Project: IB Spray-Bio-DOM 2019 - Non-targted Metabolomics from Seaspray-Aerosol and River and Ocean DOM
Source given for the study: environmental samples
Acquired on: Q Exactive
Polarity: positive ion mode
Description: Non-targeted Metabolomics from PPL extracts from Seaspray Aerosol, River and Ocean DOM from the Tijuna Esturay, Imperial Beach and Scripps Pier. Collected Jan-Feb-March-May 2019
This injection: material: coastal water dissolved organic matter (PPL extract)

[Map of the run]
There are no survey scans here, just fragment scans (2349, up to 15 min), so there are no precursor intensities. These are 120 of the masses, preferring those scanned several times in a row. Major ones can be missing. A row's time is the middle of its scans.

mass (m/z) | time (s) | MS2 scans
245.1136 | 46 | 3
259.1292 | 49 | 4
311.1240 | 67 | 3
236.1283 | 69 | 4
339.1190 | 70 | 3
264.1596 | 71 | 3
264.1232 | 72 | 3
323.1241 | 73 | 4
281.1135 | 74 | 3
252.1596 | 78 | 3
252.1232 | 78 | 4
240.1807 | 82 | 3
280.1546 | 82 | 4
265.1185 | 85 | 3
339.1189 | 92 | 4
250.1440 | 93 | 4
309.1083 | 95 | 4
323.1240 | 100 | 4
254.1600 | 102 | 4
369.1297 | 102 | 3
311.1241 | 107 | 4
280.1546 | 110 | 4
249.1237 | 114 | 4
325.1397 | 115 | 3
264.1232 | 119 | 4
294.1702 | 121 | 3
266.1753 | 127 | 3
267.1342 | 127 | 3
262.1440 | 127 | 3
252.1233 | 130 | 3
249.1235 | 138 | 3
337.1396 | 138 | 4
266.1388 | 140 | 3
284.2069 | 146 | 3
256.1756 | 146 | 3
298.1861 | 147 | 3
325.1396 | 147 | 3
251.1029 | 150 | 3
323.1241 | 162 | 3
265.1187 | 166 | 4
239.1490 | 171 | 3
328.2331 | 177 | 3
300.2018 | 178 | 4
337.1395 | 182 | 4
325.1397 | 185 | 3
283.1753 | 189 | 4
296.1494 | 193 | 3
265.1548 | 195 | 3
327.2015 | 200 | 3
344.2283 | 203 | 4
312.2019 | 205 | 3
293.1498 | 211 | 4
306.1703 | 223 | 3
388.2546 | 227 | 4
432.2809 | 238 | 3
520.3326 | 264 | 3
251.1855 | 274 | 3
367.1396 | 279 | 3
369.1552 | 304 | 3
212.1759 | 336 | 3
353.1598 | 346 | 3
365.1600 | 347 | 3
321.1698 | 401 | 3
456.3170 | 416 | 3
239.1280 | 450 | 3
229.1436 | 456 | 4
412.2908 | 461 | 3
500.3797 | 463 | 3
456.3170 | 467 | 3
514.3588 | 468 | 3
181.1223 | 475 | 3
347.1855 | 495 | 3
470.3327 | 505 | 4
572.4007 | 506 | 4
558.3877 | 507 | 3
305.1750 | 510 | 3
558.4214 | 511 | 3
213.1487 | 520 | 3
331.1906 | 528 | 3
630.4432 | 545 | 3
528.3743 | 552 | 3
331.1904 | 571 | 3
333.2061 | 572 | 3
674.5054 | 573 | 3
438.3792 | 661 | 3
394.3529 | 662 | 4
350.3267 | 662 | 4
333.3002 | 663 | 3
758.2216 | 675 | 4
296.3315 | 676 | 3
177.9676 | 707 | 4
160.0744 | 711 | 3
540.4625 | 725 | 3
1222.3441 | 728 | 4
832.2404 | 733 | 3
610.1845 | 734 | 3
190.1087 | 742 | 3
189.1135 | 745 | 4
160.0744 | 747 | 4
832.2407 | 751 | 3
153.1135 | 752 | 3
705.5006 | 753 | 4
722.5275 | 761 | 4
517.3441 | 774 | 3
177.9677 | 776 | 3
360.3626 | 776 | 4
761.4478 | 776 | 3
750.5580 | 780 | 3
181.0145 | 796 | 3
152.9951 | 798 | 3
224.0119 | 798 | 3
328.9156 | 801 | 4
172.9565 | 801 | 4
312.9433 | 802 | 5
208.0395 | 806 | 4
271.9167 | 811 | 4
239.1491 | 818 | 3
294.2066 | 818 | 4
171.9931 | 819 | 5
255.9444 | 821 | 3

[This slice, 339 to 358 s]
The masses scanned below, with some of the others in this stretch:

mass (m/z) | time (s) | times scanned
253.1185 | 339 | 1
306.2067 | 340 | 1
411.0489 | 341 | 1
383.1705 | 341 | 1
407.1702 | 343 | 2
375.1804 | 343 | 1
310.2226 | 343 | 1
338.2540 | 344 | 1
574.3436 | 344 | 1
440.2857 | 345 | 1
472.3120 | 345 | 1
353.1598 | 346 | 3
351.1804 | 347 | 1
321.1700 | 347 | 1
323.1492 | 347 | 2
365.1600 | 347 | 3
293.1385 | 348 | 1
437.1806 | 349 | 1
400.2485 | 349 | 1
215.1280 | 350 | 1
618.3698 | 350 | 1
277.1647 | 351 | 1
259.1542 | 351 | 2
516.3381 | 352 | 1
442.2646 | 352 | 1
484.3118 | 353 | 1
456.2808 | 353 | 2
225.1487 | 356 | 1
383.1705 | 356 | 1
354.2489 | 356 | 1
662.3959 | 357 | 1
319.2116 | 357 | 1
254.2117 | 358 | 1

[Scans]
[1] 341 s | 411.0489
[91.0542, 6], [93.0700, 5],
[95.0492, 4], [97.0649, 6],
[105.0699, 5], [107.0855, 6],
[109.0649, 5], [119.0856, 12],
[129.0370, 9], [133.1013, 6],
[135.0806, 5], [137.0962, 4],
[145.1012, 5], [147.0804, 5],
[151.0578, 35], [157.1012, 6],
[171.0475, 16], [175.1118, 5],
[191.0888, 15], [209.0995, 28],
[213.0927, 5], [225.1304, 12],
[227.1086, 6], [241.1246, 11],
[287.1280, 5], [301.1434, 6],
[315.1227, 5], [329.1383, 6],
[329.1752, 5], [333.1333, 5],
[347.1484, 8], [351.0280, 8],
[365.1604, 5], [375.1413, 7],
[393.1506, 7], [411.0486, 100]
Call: Precursor loses C2H4O2 to 351.0280. Small ions: 157.1012 C12H13+, 145.1012 C11H13+, 137.0962 C9H13O+, 135.0806 C9H11O+, 133.1013 C10H13+, 119.0856 C9H11+, 109.0649 C7H9O+, 107.0855 C8H11+, 105.0699 C8H9+, 97.0649 C6H9O+, 95.0492 C6H7O+, 93.0700 C7H9+, 91.0542 C7H7+. Commonly read as 91.0542 (benzyl or tropylium), though other structures fit.

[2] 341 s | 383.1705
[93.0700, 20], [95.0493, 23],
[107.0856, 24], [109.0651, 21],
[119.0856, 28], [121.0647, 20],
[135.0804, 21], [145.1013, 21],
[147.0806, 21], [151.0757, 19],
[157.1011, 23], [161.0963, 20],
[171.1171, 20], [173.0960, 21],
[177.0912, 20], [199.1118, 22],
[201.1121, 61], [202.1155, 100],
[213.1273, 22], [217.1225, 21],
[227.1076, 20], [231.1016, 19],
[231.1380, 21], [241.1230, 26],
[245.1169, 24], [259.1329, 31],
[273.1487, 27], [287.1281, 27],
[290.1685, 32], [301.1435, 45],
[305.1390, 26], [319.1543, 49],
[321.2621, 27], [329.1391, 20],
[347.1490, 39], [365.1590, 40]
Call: C19H27O8+; most likely C19H26O8 as [M+H]+. No structure assigned. Estimated probability 0.94.
Assigned peaks:
  93.0700 C7H9+
  95.0493 C6H7O+
  107.0856 C8H11+
  109.0651 C7H9O+
  119.0856 C9H11+
  121.0647 C8H9O+
  135.0804 C9H11O+
  145.1013 C11H13+
  147.0806 C10H11O+
  151.0757 C9H11O2+
  157.1011 C12H13+
  161.0963 C11H13O+
  171.1171 C13H15+
  173.0960 C12H13O+
  177.0912 C11H13O2+
  199.1118 C14H15O+
  201.1121 C10H17O4+
  213.1273 C15H17O+
  217.1225 C14H17O2+
  231.1016 C14H15O3+
  231.1380 C15H19O2+
  241.1230 C16H17O2+
  245.1169 C15H17O3+
  259.1329 C16H19O3+
  273.1487 C17H21O3+
  287.1281 C17H19O4+
  301.1435 C18H21O4+
  305.1390 C17H21O5+ (loss of C2H6O3)
  319.1543 C18H23O5+ (loss of CH2O2 + H2O)
  329.1391 C19H21O5+ (loss of 3 H2O)
  347.1490 C19H23O6+ (loss of 2 H2O)
  365.1590 C19H25O7+ (loss of H2O)

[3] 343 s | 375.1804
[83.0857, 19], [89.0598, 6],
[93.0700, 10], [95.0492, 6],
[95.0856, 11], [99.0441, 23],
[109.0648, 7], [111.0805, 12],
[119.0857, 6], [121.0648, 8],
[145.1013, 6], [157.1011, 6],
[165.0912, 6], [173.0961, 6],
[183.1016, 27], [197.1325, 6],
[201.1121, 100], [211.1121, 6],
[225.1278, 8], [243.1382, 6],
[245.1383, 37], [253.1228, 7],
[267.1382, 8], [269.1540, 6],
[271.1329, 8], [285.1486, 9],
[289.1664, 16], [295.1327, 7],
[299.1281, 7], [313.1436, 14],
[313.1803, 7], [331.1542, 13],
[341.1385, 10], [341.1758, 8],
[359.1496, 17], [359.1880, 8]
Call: Tentative formulas, best first: C21H27O6+ 0.85. If C21H27O6+: peaks explained: 359.1496 C20H23O6+, 341.1385 C20H21O5+, 331.1542 C19H23O5+, 313.1803 C20H25O3+, 313.1436 C19H21O4+, 299.1281 C18H19O4+, 295.1327 C19H19O3+, 285.1486 C18H21O3+, 271.1329 C17H19O3+, 269.1540 C18H21O2+, 267.1382 C18H19O2+, 253.1228 C17H17O2+, 245.1383 C12H21O5+, 243.1382 C16H19O2+, 225.1278 C16H17O+, 211.1121 C15H15O+, 201.1121 C10H17O4+, 197.1325 C15H17+, 183.1016 C10H15O3+, 173.0961 C12H13O+, 165.0912 C10H13O2+, 157.1011 C12H13+, 145.1013 C11H13+, 121.0648 C8H9O+, 119.0857 C9H11+, 111.0805 C7H11O+, 109.0648 C7H9O+, 99.0441 C5H7O2+, 95.0856 C7H11+, 95.0492 C6H7O+, 93.0700 C7H9+, 83.0857 C6H11+.

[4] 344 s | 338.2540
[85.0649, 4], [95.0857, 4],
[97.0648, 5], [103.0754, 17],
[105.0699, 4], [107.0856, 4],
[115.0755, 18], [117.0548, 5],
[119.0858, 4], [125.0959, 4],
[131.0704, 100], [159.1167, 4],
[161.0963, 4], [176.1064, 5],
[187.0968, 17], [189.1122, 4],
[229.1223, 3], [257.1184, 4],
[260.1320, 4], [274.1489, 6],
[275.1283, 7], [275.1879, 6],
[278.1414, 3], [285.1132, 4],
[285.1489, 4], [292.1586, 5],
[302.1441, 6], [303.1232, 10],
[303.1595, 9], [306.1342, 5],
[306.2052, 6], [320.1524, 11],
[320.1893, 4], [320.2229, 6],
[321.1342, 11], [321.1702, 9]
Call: Tentative composition C16H36NO6+. A better scan would help confirm this. Estimated probability 0.75.
Assigned peaks:
  97.0648 C6H9O+
  103.0754 C5H11O2+
  115.0755 C6H11O2+
  117.0548 C5H9O3+
  131.0704 C6H11O3+
  159.1167 C12H15+
  176.1064 C11H14NO+

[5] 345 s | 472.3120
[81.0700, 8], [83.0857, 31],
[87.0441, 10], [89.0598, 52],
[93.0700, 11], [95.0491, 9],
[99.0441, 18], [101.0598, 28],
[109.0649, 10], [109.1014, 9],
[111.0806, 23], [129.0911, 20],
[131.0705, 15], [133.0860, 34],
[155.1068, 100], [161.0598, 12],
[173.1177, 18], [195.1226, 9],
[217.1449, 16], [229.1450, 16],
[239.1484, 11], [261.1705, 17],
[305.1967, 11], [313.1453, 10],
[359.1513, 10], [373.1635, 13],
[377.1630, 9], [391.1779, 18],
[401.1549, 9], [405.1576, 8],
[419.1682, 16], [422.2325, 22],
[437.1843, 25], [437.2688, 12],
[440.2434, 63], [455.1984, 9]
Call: C21H46NO10+; most likely C21H42O10 as [M+NH4]+. No structure assigned. A better scan would help confirm this. Estimated probability 0.90.
Assigned peaks:
  81.0700 C6H9+
  83.0857 C6H11+
  87.0441 C4H7O2+
  89.0598 C4H9O2+
  93.0700 C7H9+
  95.0491 C6H7O+
  99.0441 C5H7O2+
  101.0598 C5H9O2+
  109.0649 C7H9O+
  109.1014 C8H13+
  111.0806 C7H11O+
  129.0911 C7H13O2+
  131.0705 C6H11O3+
  133.0860 C6H13O3+
  155.1068 C9H15O2+
  161.0598 C10H9O2+
  173.1177 C9H17O3+
  195.1226 C8H19O5+
  239.1484 C10H23O6+

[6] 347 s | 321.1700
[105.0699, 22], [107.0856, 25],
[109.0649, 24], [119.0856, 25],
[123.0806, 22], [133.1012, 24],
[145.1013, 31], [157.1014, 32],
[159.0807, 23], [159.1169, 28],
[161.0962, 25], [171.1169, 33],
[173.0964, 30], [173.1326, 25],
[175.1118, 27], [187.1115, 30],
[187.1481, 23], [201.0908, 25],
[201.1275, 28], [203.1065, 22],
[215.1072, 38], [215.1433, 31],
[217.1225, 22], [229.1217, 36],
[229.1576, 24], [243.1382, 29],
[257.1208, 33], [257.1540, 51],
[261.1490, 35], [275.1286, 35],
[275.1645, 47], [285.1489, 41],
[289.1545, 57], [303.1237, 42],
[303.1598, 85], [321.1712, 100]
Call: C18H25O5+; most likely C18H24O5 as [M+H]+. No structure assigned. Estimated probability 0.89.
Assigned peaks:
  105.0699 C8H9+
  107.0856 C8H11+
  109.0649 C7H9O+
  119.0856 C9H11+
  123.0806 C8H11O+
  133.1012 C10H13+
  145.1013 C11H13+
  157.1014 C12H13+
  159.0807 C11H11O+
  159.1169 C12H15+
  161.0962 C11H13O+
  171.1169 C13H15+
  173.0964 C12H13O+
  173.1326 C13H17+
  175.1118 C12H15O+
  187.1115 C13H15O+
  187.1481 C14H19+
  201.0908 C13H13O2+
  201.1275 C14H17O+
  203.1065 C13H15O2+
  215.1072 C14H15O2+
  215.1433 C15H19O+
  217.1225 C14H17O2+
  229.1217 C15H17O2+ (loss of C3H8O3)
  243.1382 C16H19O2+ (loss of C2H6O3)
  257.1540 C17H21O2+ (loss of CH2O2 + H2O)
  261.1490 C16H21O3+ (loss of C2H4O2)
  275.1286 C16H19O4+ (loss of C2H6O)
  275.1645 C17H23O3+ (loss of CH2O2)
  285.1489 C18H21O3+ (loss of 2 H2O)
  303.1598 C18H23O4+ (loss of H2O)
  321.1712 C18H25O5+ precursor

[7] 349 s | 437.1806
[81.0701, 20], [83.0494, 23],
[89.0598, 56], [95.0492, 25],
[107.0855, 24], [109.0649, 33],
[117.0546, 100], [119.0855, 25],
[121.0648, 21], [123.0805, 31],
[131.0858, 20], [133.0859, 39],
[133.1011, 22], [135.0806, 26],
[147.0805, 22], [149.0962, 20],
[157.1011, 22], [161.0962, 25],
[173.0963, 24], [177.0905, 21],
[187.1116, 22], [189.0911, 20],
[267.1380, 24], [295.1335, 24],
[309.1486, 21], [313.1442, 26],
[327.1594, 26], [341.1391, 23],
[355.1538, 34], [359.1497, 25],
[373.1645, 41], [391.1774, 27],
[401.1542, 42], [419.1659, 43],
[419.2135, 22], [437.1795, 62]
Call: Composition C22H29O9+; not identified further. Estimated probability 0.99.
Assigned peaks:
  81.0701 C6H9+
  83.0494 C5H7O+
  89.0598 C4H9O2+
  95.0492 C6H7O+
  107.0855 C8H11+
  109.0649 C7H9O+
  117.0546 C5H9O3+
  119.0855 C9H11+
  121.0648 C8H9O+
  123.0805 C8H11O+
  131.0858 C10H11+
  133.0859 C6H13O3+
  133.1011 C10H13+
  135.0806 C9H11O+
  147.0805 C10H11O+
  149.0962 C10H13O+
  157.1011 C12H13+
  161.0962 C11H13O+
  173.0963 C12H13O+
  177.0905 C11H13O2+
  187.1116 C13H15O+
  189.0911 C12H13O2+
  267.1380 C18H19O2+
  295.1335 C19H19O3+
  309.1486 C20H21O3+
  313.1442 C19H21O4+
  327.1594 C20H23O4+
  341.1391 C20H21O5+
  355.1538 C21H23O5+
  359.1497 C20H23O6+ (loss of C2H6O3)
  373.1645 C21H25O6+ (loss of CH2O2 + H2O)
  437.1795 C22H29O9+ precursor

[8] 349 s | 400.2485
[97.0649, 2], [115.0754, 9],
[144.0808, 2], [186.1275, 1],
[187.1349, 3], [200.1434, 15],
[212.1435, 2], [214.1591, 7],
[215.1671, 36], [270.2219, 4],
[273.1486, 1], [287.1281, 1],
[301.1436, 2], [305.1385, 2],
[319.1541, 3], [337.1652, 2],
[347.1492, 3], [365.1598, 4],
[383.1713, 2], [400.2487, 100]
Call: Tentative composition C24H34NO4+. Estimated probability 0.90.
Assigned peaks:
  97.0649 C6H9O+
  115.0754 C6H11O2+
  144.0808 C10H10N+
  200.1434 C14H18N+
  212.1435 C15H18N+
  214.1591 C15H20N+
  215.1671 C15H21N+•
  270.2219 C19H28N+
  301.1436 C18H21O4+ (loss of C6H13N)
  400.2487 C24H34NO4+ precursor

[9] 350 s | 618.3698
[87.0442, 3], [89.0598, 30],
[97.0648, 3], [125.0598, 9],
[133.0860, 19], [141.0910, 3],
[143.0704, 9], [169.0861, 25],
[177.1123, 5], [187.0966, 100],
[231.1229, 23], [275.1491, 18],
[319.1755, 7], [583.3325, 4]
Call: C27H56NO14+; most likely C27H52O14 as [M+NH4]+. No structure assigned. Estimated probability 0.96.
Assigned peaks:
  89.0598 C4H9O2+
  125.0598 C7H9O2+
  133.0860 C6H13O3+
  143.0704 C7H11O3+
  169.0861 C9H13O3+
  177.1123 C8H17O4+
  187.0966 C9H15O4+
  231.1229 C11H19O5+
  275.1491 C13H23O6+
  319.1755 C15H27O7+
  583.3325 C27H51O13+ (loss of H2O + NH3)
Candidates for C27H52O14 [M+NH4]+, with the chance of each:
  O=C(O)CCCCCC(=O)OCCOCCOCCOCCOCCOCCOCCOCCOCCOCCO (in silico) 16%
  other 84%

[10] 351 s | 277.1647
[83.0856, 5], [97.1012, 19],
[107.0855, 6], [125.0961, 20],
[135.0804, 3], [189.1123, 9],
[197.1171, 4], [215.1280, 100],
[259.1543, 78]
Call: C13H25O6+; most likely C13H24O6 as [M+H]+. No structure assigned. Estimated probability 0.99.
Assigned peaks:
  83.0856 C6H11+
  97.1012 C7H13+
  107.0855 C8H11+
  125.0961 C8H13O+
  189.1123 C9H17O4+ (loss of C4H8O2)
  215.1280 C11H19O4+ (loss of C2H6O2)
  259.1543 C13H23O5+ (loss of H2O)
Candidates for C13H24O6 [M+H]+, with the chance of each:
  bis(2-hydroxyethyl) nonanedioate, O=C(CCCCCCCC(=O)OCCO)OCCO 48%
  9-[2-(2-hydroxyethoxy)ethoxy]-9-oxononanoic acid, O=C(O)CCCCCCCC(=O)OCCOCCO 10%
  other 42%

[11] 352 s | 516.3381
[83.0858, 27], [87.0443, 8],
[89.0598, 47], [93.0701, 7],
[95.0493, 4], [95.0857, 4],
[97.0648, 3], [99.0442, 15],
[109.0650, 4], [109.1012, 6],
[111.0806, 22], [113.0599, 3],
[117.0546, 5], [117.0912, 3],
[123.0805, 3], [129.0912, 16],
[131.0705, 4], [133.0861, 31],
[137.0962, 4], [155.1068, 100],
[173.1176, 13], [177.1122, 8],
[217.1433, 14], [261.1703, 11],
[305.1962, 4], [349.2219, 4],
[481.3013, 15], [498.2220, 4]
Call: C23H50NO11+; most likely C23H46O11 as [M+NH4]+. No structure assigned. Estimated probability 0.94.
Assigned peaks:
  83.0858 C6H11+
  87.0443 C4H7O2+
  89.0598 C4H9O2+
  93.0701 C7H9+
  99.0442 C5H7O2+
  109.1012 C8H13+
  111.0806 C7H11O+
  117.0546 C5H9O3+
  129.0912 C7H13O2+
  131.0705 C6H11O3+
  133.0861 C6H13O3+
  137.0962 C9H13O+
  155.1068 C9H15O2+
  173.1176 C9H17O3+
  177.1122 C8H17O4+
  217.1433 C11H21O4+
  261.1703 C13H25O5+
  481.3013 C23H45O10+ (loss of H2O + NH3)

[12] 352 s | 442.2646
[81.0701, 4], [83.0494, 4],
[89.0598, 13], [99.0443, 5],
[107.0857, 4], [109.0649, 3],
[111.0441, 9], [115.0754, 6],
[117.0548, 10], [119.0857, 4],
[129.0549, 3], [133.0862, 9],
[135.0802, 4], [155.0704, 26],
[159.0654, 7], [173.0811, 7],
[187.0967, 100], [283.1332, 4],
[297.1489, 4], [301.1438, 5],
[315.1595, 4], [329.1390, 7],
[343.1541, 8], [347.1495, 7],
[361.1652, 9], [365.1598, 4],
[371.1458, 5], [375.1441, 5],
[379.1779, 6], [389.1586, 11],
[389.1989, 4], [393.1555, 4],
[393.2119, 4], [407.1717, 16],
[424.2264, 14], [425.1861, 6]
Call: C19H40NO10+; most likely C19H36O10 as [M+NH4]+. No structure assigned. Estimated probability 0.97.
Assigned peaks:
  83.0494 C5H7O+
  89.0598 C4H9O2+
  99.0443 C5H7O2+
  107.0857 C8H11+
  111.0441 C6H7O2+
  115.0754 C6H11O2+
  117.0548 C5H9O3+
  119.0857 C9H11+
  133.0862 C6H13O3+
  155.0704 C8H11O3+
  159.0654 C7H11O4+
  173.0811 C8H13O4+
  187.0967 C9H15O4+
  393.2119 C18H33O9+

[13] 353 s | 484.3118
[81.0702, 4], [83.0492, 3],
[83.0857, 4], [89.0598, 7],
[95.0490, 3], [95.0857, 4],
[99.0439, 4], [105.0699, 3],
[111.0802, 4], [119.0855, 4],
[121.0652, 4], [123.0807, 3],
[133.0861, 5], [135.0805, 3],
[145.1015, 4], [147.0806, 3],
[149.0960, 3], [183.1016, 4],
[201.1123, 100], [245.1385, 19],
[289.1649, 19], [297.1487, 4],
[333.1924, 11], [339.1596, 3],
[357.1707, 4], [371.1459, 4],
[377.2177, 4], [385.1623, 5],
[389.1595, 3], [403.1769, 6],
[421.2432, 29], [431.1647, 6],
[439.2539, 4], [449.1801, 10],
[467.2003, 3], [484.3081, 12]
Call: C22H46NO10+; most likely C22H42O10 as [M+NH4]+. No structure assigned. Estimated probability 0.94.
Assigned peaks:
  89.0598 C4H9O2+
  95.0857 C7H11+
  111.0802 C7H11O+
  133.0861 C6H13O3+
  145.1015 C11H13+
  183.1016 C10H15O3+
  201.1123 C10H17O4+
  245.1385 C12H21O5+
  421.2432 C20H37O9+
  439.2539 C20H39O10+ (loss of C2H7N)
  484.3081 C22H46NO10+ precursor

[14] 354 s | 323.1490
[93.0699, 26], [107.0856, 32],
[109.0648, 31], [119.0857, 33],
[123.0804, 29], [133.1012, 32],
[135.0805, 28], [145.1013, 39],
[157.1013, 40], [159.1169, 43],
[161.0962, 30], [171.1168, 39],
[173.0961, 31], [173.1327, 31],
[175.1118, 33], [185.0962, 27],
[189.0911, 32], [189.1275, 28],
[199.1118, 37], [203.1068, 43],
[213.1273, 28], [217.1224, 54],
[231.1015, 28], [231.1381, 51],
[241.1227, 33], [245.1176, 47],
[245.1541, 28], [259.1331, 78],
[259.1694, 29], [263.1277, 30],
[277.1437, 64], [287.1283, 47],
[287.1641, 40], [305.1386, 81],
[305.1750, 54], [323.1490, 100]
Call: C17H23O6+; most likely C17H22O6 as [M+H]+. No structure assigned. Estimated probability 0.91.
Assigned peaks:
  93.0699 C7H9+
  107.0856 C8H11+
  109.0648 C7H9O+
  119.0857 C9H11+
  123.0804 C8H11O+
  133.1012 C10H13+
  135.0805 C9H11O+
  145.1013 C11H13+
  157.1013 C12H13+
  159.1169 C12H15+
  161.0962 C11H13O+
  171.1168 C13H15+
  173.0961 C12H13O+
  173.1327 C13H17+
  175.1118 C12H15O+
  185.0962 C13H13O+
  189.0911 C12H13O2+
  189.1275 C13H17O+
  199.1118 C14H15O+
  203.1068 C13H15O2+
  213.1273 C15H17O+
  217.1224 C14H17O2+
  231.1015 C14H15O3+ (loss of C3H8O3)
  231.1381 C15H19O2+ (loss of C2H4O4)
  241.1227 C16H17O2+
  245.1176 C15H17O3+ (loss of C2H6O3)
  245.1541 C16H21O2+ (loss of CH2O4)
  259.1331 C16H19O3+ (loss of CH2O2 + H2O)
  263.1277 C15H19O4+ (loss of C2H4O2)
  277.1437 C16H21O4+ (loss of CH2O2)
  287.1283 C17H19O4+ (loss of 2 H2O)
  305.1386 C17H21O5+ (loss of H2O)
  323.1490 C17H23O6+ precursor

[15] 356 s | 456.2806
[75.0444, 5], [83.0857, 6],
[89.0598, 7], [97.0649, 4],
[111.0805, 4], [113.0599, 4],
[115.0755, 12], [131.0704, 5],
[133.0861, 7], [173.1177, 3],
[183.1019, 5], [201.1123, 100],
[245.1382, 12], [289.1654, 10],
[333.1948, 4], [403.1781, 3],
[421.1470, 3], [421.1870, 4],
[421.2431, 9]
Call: C20H42NO10+; most likely C20H38O10 as [M+NH4]+. No structure assigned. Estimated probability 0.95.
Assigned peaks:
  75.0444 C3H7O2+
  83.0857 C6H11+
  89.0598 C4H9O2+
  111.0805 C7H11O+
  115.0755 C6H11O2+
  131.0704 C6H11O3+
  133.0861 C6H13O3+
  183.1019 C10H15O3+
  201.1123 C10H17O4+
  245.1382 C12H21O5+
  421.2431 C20H37O9+ (loss of H2O + NH3)
Candidates for C20H38O10 [M+NH4]+, with the chance of each:
  O=C(O)CCCCCCC(=O)OCCOCCOCCOCCOCCOCCO (in silico) 18%
  other 82%

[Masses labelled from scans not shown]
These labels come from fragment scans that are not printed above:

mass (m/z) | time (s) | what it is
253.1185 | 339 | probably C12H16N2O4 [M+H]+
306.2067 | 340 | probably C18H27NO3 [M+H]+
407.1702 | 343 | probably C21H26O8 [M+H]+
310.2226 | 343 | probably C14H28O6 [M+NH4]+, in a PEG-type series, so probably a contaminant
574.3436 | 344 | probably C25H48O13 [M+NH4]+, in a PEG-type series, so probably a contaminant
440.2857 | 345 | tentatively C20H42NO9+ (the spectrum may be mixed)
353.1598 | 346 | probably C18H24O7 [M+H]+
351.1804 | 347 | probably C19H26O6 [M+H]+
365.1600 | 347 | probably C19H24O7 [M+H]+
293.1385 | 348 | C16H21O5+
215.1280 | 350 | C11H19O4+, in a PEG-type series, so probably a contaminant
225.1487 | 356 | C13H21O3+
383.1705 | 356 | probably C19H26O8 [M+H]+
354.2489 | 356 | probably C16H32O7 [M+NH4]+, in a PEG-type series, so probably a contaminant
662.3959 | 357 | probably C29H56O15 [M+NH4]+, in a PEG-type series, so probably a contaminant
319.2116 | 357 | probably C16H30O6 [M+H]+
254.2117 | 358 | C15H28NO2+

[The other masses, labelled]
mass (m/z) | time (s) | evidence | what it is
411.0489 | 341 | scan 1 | unassigned
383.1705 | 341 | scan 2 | probably C19H26O8 [M+H]+
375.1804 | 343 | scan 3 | unassigned
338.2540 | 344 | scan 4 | tentatively C16H36NO6+
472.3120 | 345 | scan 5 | probably C21H42O10 [M+NH4]+, in a PEG-type series, so probably a contaminant
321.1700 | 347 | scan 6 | probably C18H24O5 [M+H]+
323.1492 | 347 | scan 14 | probably C17H22O6 [M+H]+
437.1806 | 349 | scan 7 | C22H29O9+
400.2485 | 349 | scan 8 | tentatively C24H34NO4+
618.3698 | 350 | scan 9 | probably C27H52O14 [M+NH4]+, in a PEG-type series, so probably a contaminant
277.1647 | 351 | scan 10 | probably C13H24O6 [M+H]+
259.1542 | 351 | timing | probably [M+H-H2O]+ of the molecule that gives 277.1647 (C13H24O6)
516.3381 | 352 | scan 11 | probably C23H46O11 [M+NH4]+, in a PEG-type series, so probably a contaminant
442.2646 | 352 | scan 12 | probably C19H36O10 [M+NH4]+, in a PEG-type series, so probably a contaminant
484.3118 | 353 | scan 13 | probably C22H42O10 [M+NH4]+
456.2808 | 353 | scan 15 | probably C20H38O10 [M+NH4]+, in a PEG-type series, so probably a contaminant

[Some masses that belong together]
- At 351 s, 2 masses probably come from one molecule, C13H24O6: 277.1647 [M+H]+ and 259.1542 [M+H-H2O]+.